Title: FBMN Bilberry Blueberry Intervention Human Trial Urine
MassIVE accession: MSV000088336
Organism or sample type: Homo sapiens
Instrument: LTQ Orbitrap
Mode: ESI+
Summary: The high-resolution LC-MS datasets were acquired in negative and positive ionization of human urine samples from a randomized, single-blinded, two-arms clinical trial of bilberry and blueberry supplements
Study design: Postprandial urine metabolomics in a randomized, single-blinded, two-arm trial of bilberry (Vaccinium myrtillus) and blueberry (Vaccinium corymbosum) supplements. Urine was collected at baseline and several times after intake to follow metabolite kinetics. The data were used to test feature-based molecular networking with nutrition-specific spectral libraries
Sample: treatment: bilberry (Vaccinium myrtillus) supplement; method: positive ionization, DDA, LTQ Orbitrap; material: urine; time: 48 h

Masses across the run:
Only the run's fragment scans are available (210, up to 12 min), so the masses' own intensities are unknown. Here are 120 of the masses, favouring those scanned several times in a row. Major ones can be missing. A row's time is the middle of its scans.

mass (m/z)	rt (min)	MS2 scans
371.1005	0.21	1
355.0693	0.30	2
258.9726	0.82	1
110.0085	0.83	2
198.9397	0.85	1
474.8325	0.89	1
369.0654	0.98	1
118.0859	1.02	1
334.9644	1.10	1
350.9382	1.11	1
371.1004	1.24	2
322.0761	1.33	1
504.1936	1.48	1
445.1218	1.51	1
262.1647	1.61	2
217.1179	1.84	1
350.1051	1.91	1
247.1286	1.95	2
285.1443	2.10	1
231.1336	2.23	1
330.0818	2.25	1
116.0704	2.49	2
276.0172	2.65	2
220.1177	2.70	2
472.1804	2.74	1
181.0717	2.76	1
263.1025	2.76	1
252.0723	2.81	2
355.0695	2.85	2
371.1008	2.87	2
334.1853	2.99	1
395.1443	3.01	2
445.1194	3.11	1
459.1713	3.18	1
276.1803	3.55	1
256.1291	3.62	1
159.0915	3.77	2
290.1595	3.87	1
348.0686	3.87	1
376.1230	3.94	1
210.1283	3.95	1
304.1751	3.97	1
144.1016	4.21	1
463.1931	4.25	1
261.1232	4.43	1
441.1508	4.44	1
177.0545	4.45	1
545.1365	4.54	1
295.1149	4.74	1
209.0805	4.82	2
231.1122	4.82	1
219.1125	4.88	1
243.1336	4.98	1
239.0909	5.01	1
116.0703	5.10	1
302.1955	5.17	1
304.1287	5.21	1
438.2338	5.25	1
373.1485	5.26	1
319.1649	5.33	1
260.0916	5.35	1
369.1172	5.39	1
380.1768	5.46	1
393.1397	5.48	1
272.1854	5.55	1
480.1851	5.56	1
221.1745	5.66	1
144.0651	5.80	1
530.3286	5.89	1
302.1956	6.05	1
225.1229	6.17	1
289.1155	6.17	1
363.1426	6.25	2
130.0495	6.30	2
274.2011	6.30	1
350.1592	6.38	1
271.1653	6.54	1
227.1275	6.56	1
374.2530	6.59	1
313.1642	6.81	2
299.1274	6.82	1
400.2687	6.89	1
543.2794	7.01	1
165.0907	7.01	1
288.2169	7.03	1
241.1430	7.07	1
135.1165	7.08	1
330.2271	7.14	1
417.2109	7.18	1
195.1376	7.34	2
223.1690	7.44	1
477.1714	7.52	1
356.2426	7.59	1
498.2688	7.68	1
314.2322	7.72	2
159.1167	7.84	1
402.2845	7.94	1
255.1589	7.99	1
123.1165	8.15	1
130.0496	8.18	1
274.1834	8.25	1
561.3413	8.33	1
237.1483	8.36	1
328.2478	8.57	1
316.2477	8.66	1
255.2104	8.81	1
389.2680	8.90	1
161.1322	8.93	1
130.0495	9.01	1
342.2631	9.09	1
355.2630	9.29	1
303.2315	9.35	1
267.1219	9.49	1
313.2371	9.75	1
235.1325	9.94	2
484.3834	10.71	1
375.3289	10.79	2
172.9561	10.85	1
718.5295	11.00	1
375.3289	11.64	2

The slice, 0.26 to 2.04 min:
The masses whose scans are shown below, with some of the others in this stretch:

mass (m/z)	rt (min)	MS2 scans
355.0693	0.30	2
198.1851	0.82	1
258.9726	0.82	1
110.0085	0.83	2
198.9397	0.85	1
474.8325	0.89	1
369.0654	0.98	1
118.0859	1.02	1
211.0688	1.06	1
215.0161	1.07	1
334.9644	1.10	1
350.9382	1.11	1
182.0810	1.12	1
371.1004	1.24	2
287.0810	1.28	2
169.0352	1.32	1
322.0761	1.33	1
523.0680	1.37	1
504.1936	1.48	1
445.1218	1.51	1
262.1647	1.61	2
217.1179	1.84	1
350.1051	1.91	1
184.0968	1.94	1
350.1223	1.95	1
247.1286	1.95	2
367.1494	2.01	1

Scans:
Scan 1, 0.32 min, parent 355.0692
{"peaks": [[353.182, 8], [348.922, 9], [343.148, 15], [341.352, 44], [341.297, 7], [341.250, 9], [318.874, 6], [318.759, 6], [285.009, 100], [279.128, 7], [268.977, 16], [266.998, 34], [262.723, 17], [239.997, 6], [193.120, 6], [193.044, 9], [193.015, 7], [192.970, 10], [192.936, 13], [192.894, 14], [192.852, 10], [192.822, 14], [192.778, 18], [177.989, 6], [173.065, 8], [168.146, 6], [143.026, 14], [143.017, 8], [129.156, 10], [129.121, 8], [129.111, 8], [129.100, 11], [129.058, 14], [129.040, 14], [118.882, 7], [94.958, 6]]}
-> Likely siloxane background ion. A better scan would help confirm this. Confidence 0.93.

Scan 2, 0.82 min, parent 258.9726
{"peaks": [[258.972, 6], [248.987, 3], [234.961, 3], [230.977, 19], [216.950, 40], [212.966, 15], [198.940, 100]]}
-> Likely inorganic or metal-containing ion. Confidence 0.80.

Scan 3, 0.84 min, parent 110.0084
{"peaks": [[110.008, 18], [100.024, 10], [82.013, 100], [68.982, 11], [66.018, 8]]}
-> Probably not a sample metabolite as such: magnesium adduct ion, MgC3H4NO2+. Confidence 0.71.

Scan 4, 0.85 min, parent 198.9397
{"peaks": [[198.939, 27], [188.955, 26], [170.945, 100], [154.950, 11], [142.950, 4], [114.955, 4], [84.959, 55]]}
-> Likely inorganic or metal-containing ion. Confidence 0.80.

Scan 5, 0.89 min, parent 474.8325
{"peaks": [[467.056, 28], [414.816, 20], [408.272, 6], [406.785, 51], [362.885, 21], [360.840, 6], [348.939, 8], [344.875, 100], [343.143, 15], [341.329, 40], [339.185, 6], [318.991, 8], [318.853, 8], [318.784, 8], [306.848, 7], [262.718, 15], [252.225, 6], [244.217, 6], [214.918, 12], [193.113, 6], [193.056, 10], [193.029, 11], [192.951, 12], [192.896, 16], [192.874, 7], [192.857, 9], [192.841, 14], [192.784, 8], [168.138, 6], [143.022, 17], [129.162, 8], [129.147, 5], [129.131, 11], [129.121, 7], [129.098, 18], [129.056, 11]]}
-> Likely inorganic or metal-containing ion. A better scan would help confirm this. Confidence 0.74.

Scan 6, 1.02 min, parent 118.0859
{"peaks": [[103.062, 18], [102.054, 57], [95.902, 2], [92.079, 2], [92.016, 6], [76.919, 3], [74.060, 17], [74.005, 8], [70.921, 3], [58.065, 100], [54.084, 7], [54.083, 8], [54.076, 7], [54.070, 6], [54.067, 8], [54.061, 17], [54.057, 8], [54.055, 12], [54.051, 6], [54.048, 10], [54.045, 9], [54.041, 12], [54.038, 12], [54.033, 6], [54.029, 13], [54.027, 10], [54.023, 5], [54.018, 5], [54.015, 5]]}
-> Ion formula C5H12NO2+; adduct and structure open. Confidence 0.95.
Peak assignments: 54.033: C3H4N+; 58.065: C3H8N+; 74.060: C3H8NO+; 102.054: C4H8NO2+

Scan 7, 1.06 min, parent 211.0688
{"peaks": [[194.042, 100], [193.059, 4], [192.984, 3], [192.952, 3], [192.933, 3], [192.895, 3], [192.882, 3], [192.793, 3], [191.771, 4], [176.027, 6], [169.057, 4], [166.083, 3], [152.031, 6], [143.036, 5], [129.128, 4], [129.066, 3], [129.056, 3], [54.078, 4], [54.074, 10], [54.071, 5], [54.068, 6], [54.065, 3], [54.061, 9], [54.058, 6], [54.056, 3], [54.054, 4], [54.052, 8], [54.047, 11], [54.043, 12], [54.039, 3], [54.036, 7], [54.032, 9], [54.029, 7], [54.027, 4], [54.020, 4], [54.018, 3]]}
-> Ion formula probably C7H12N2NaO4+. The call may need more than this one scan. Confidence 0.63.
Peak assignments: 54.032: CH5NNa+; 152.031: C5H7NNaO3+; 169.057: C5H10N2NaO3+; 194.042: C7H9NNaO4+
Chance of each structure for C7H12N2O4 [M+Na]+: 51% Aceglutamide, CC(=O)NC(CCC(N)=O)C(=O)O; 49% something else

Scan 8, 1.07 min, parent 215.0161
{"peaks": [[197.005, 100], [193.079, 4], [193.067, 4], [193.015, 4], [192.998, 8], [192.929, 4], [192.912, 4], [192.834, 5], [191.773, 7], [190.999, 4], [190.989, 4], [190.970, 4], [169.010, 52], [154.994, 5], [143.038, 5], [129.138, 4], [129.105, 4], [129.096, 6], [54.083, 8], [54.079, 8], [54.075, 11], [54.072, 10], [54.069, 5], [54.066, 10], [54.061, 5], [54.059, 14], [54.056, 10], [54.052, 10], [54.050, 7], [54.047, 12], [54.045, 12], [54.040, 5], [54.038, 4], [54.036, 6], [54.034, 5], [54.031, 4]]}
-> [M+Na]+ of C6H8O7; best candidate, uncertain: Citric acid, O=C(O)CC(O)(CC(=O)O)C(=O)O. Confidence 0.56. Likely class: Carboxylic acids and derivatives.
Peak assignments: 154.994: C4H4NaO5+; 169.010: C5H6NaO5+; 197.005: C6H6NaO6+
Chance of each structure for C6H8O7 [M+Na]+: 56% Citric acid, O=C(O)CC(O)(CC(=O)O)C(=O)O; 44% something else

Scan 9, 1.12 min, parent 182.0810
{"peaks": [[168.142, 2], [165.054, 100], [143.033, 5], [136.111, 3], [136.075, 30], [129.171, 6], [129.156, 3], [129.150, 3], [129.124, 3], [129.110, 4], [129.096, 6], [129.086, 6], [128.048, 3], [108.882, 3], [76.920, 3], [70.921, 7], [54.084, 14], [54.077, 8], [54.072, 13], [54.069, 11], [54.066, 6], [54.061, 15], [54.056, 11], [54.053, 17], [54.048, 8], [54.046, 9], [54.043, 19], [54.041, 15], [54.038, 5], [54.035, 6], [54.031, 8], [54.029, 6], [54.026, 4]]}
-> C9H12NO3+; most likely C9H11NO3 as [M+H]+. No structure assigned. Confidence 0.81.
Peak assignments: 54.035: C3H4N+; 136.075: C8H10NO+; 165.054: C9H9O3+
Chance of each structure for C9H11NO3 [M+H]+: 24% Tyrosine, NC(Cc1ccc(O)cc1)C(=O)O; 76% something else

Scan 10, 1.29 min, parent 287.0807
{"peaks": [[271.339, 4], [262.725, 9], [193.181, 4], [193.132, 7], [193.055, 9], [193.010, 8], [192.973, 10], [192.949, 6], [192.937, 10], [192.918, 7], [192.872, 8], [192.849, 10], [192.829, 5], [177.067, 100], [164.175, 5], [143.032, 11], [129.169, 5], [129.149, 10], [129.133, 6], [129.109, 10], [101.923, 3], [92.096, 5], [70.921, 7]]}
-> Ion formula probably C9H21O6P2+. A better scan would help confirm this. Confidence 0.73.
Peak assignments: 177.067: C7H14O3P+
Chance of each structure for C9H20O6P2 [M+H]+: 29% CCC1(COP(C)(=O)OC)COP(C)(=O)OC1; 71% something else

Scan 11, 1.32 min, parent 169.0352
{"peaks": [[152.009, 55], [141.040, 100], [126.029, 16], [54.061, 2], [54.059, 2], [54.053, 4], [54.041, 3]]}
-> [M+H]+ of C5H4N4O3, probably Uric acid, O=c1[nH]c(=O)c2[nH]c(O)nc2[nH]1. Confidence 0.87. Likely class: Imidazopyrimidines.
Peak assignments: 126.029: C4H4N3O2+; 141.040: C4H5N4O2+
Chance of each structure for C5H4N4O3 [M+H]+: 87% Uric acid, O=c1[nH]c(=O)c2[nH]c(O)nc2[nH]1; 4% 2,4-dihydro-1H-pyrazolo[4,3-d]pyrimidine-3,5,7-trione, O=c1[nH]c(=O)c2[nH][nH]c(=O)c2[nH]1; 9% something else

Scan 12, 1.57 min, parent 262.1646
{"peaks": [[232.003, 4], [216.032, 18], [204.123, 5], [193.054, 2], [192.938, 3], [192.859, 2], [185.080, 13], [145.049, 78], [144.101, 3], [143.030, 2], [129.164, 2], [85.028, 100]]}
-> Level 3: CAR 5:0;O | C12H23NO5 | [M+H]+.
Peak assignments: 85.028: C4H5O2+; 145.049: C6H9O4+; 185.080: C9H13O4+; 204.123: C9H18NO4+

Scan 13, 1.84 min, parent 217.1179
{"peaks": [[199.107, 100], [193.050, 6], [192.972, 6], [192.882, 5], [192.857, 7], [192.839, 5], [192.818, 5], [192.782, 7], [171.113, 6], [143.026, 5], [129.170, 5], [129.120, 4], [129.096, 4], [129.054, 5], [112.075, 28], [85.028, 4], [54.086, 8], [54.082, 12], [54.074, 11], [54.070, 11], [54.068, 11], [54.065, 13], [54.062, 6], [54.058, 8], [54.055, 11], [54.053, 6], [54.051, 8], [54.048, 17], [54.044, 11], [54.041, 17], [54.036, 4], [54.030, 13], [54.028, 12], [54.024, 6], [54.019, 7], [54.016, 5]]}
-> C9H17N2O4+; most likely C9H16N2O4 as [M+H]+. No structure assigned.

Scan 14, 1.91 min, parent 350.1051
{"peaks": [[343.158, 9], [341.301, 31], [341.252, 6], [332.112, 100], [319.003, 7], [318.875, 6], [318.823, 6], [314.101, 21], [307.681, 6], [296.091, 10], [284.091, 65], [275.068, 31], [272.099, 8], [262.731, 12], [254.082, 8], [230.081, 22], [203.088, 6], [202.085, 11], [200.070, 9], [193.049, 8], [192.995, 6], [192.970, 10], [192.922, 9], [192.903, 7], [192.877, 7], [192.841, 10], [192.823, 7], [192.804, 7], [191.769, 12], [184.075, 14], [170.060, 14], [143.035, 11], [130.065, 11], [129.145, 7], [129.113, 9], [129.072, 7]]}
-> No confident formula. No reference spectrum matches.

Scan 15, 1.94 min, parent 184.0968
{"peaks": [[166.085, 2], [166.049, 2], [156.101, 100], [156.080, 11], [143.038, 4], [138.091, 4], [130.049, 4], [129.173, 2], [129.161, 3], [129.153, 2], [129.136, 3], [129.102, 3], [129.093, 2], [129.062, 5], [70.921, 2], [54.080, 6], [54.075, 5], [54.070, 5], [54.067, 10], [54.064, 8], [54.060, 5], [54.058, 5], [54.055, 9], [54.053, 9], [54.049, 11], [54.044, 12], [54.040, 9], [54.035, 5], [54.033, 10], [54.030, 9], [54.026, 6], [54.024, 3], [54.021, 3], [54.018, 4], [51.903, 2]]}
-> C9H14NO3+; most likely C9H13NO3 as [M+H]+. No structure assigned. Confidence 0.77.
Peak assignments: 156.101: C8H14NO2+

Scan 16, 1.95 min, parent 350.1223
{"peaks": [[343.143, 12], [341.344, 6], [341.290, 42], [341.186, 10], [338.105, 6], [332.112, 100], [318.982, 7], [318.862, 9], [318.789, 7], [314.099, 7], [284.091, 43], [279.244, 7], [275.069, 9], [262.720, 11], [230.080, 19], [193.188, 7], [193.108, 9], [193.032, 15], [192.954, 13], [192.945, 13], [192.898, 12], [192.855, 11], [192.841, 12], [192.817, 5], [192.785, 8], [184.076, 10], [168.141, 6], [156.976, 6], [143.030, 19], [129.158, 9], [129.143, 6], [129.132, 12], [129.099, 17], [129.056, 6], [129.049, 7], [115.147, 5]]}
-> Ion formula probably C17H20NO7+. A better scan would help confirm this.

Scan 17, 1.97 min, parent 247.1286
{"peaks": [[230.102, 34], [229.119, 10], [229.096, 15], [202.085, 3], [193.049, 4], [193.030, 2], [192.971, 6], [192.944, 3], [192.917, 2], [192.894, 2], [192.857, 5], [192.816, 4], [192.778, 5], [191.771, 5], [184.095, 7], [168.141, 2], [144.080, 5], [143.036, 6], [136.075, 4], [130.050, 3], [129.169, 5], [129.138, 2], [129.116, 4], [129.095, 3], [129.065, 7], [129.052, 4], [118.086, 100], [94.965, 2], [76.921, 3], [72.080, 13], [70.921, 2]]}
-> C10H19N2O5+; most likely C10H18N2O5 as [M+H]+. No structure assigned. A better scan would help confirm this. Confidence 0.81.
Peak assignments: 72.080: C4H10N+; 118.086: C5H12NO2+; 129.065: C5H9N2O2+; 229.119: C10H17N2O4+; 230.102: C10H16NO5+
Chance of each structure for C10H18N2O5 [M+H]+: 31% gamma-glutamylvaline, CC(C)C(NC(=O)CCC(N)C(=O)O)C(=O)O; 14% 2-amino-5-[[(1S)-1-carboxybutyl]amino]-5-oxopentanoic acid, CCCC(NC(=O)CCC(N)C(=O)O)C(=O)O; 55% something else

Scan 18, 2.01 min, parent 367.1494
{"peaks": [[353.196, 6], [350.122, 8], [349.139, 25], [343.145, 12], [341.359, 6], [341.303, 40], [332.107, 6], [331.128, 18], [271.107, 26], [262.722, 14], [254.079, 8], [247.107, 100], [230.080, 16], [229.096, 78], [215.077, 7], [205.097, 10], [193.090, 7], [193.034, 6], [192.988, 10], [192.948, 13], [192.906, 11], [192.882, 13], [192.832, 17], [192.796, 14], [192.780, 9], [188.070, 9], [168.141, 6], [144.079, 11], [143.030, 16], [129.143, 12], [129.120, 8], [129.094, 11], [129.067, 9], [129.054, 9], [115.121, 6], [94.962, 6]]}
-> [M+H]+ of C17H22N2O7, probably Tryptophan 2-C-mannoside, NC(Cc1c(C2OC(CO)C(O)C(O)C2O)[nH]c2ccccc12)C(=O)O. Confidence 0.80.
Peak assignments: 129.054: C6H9O3+; 144.079: C10H10N+; 188.070: C11H10NO2+; 193.034: C6H9O7+; 205.097: C11H13N2O2+ (*c1[nH]c2ccccc2c1CC(N)C(=O)O); 229.096: C13H13N2O2+; 230.080: C13H12NO3+; 247.107: C13H15N2O3+; 271.107: C15H15N2O3+; 331.128: C17H19N2O5+; 349.139: C17H21N2O6+; 350.122: C17H20NO7+
Chance of each structure for C17H22N2O7 [M+H]+: 80% Tryptophan 2-C-mannoside, NC(Cc1c(C2OC(CO)C(O)C(O)C2O)[nH]c2ccccc12)C(=O)O; 20% something else

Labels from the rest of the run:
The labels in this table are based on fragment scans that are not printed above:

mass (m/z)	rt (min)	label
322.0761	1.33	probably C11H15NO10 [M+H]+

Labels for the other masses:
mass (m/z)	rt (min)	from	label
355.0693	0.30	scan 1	probably a siloxane background ion
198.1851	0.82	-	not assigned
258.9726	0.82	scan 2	probably an inorganic or metal-containing ion
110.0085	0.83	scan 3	probably a magnesium adduct ion
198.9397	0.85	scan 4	probably an inorganic or metal-containing ion
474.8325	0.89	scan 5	probably an inorganic or metal-containing ion
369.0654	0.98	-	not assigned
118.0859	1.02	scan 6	C5H12NO2+
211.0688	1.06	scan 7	tentatively C7H12N2NaO4+
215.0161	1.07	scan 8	tentatively Citric acid, C6H8O7 [M+Na]+
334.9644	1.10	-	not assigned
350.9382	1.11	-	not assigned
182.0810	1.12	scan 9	probably C9H11NO3 [M+H]+
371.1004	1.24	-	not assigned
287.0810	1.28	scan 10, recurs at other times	tentatively C9H21O6P2+ (perhaps background, or a peak's tail)
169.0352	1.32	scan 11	likely Uric acid, C5H4N4O3 [M+H]+
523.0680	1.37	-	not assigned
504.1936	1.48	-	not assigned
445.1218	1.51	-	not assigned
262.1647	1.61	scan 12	CAR 5:0;O, C12H23NO5 [M+H]+
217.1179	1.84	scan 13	probably C9H16N2O4 [M+H]+
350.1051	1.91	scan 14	not assigned
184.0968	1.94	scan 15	probably C9H13NO3 [M+H]+
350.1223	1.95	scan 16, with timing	probably [M+H-NH3]+ of the molecule that gives 367.1494 (likely Tryptophan 2-C-mannoside)
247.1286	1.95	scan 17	probably C10H18N2O5 [M+H]+
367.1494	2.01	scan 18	likely Tryptophan 2-C-mannoside, C17H22N2O7 [M+H]+

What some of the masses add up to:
- At 2.01 min, 2 masses probably come from one molecule, likely Tryptophan 2-C-mannoside (C17H22N2O7): 367.1494 [M+H]+ and 350.1223 [M+H-NH3]+.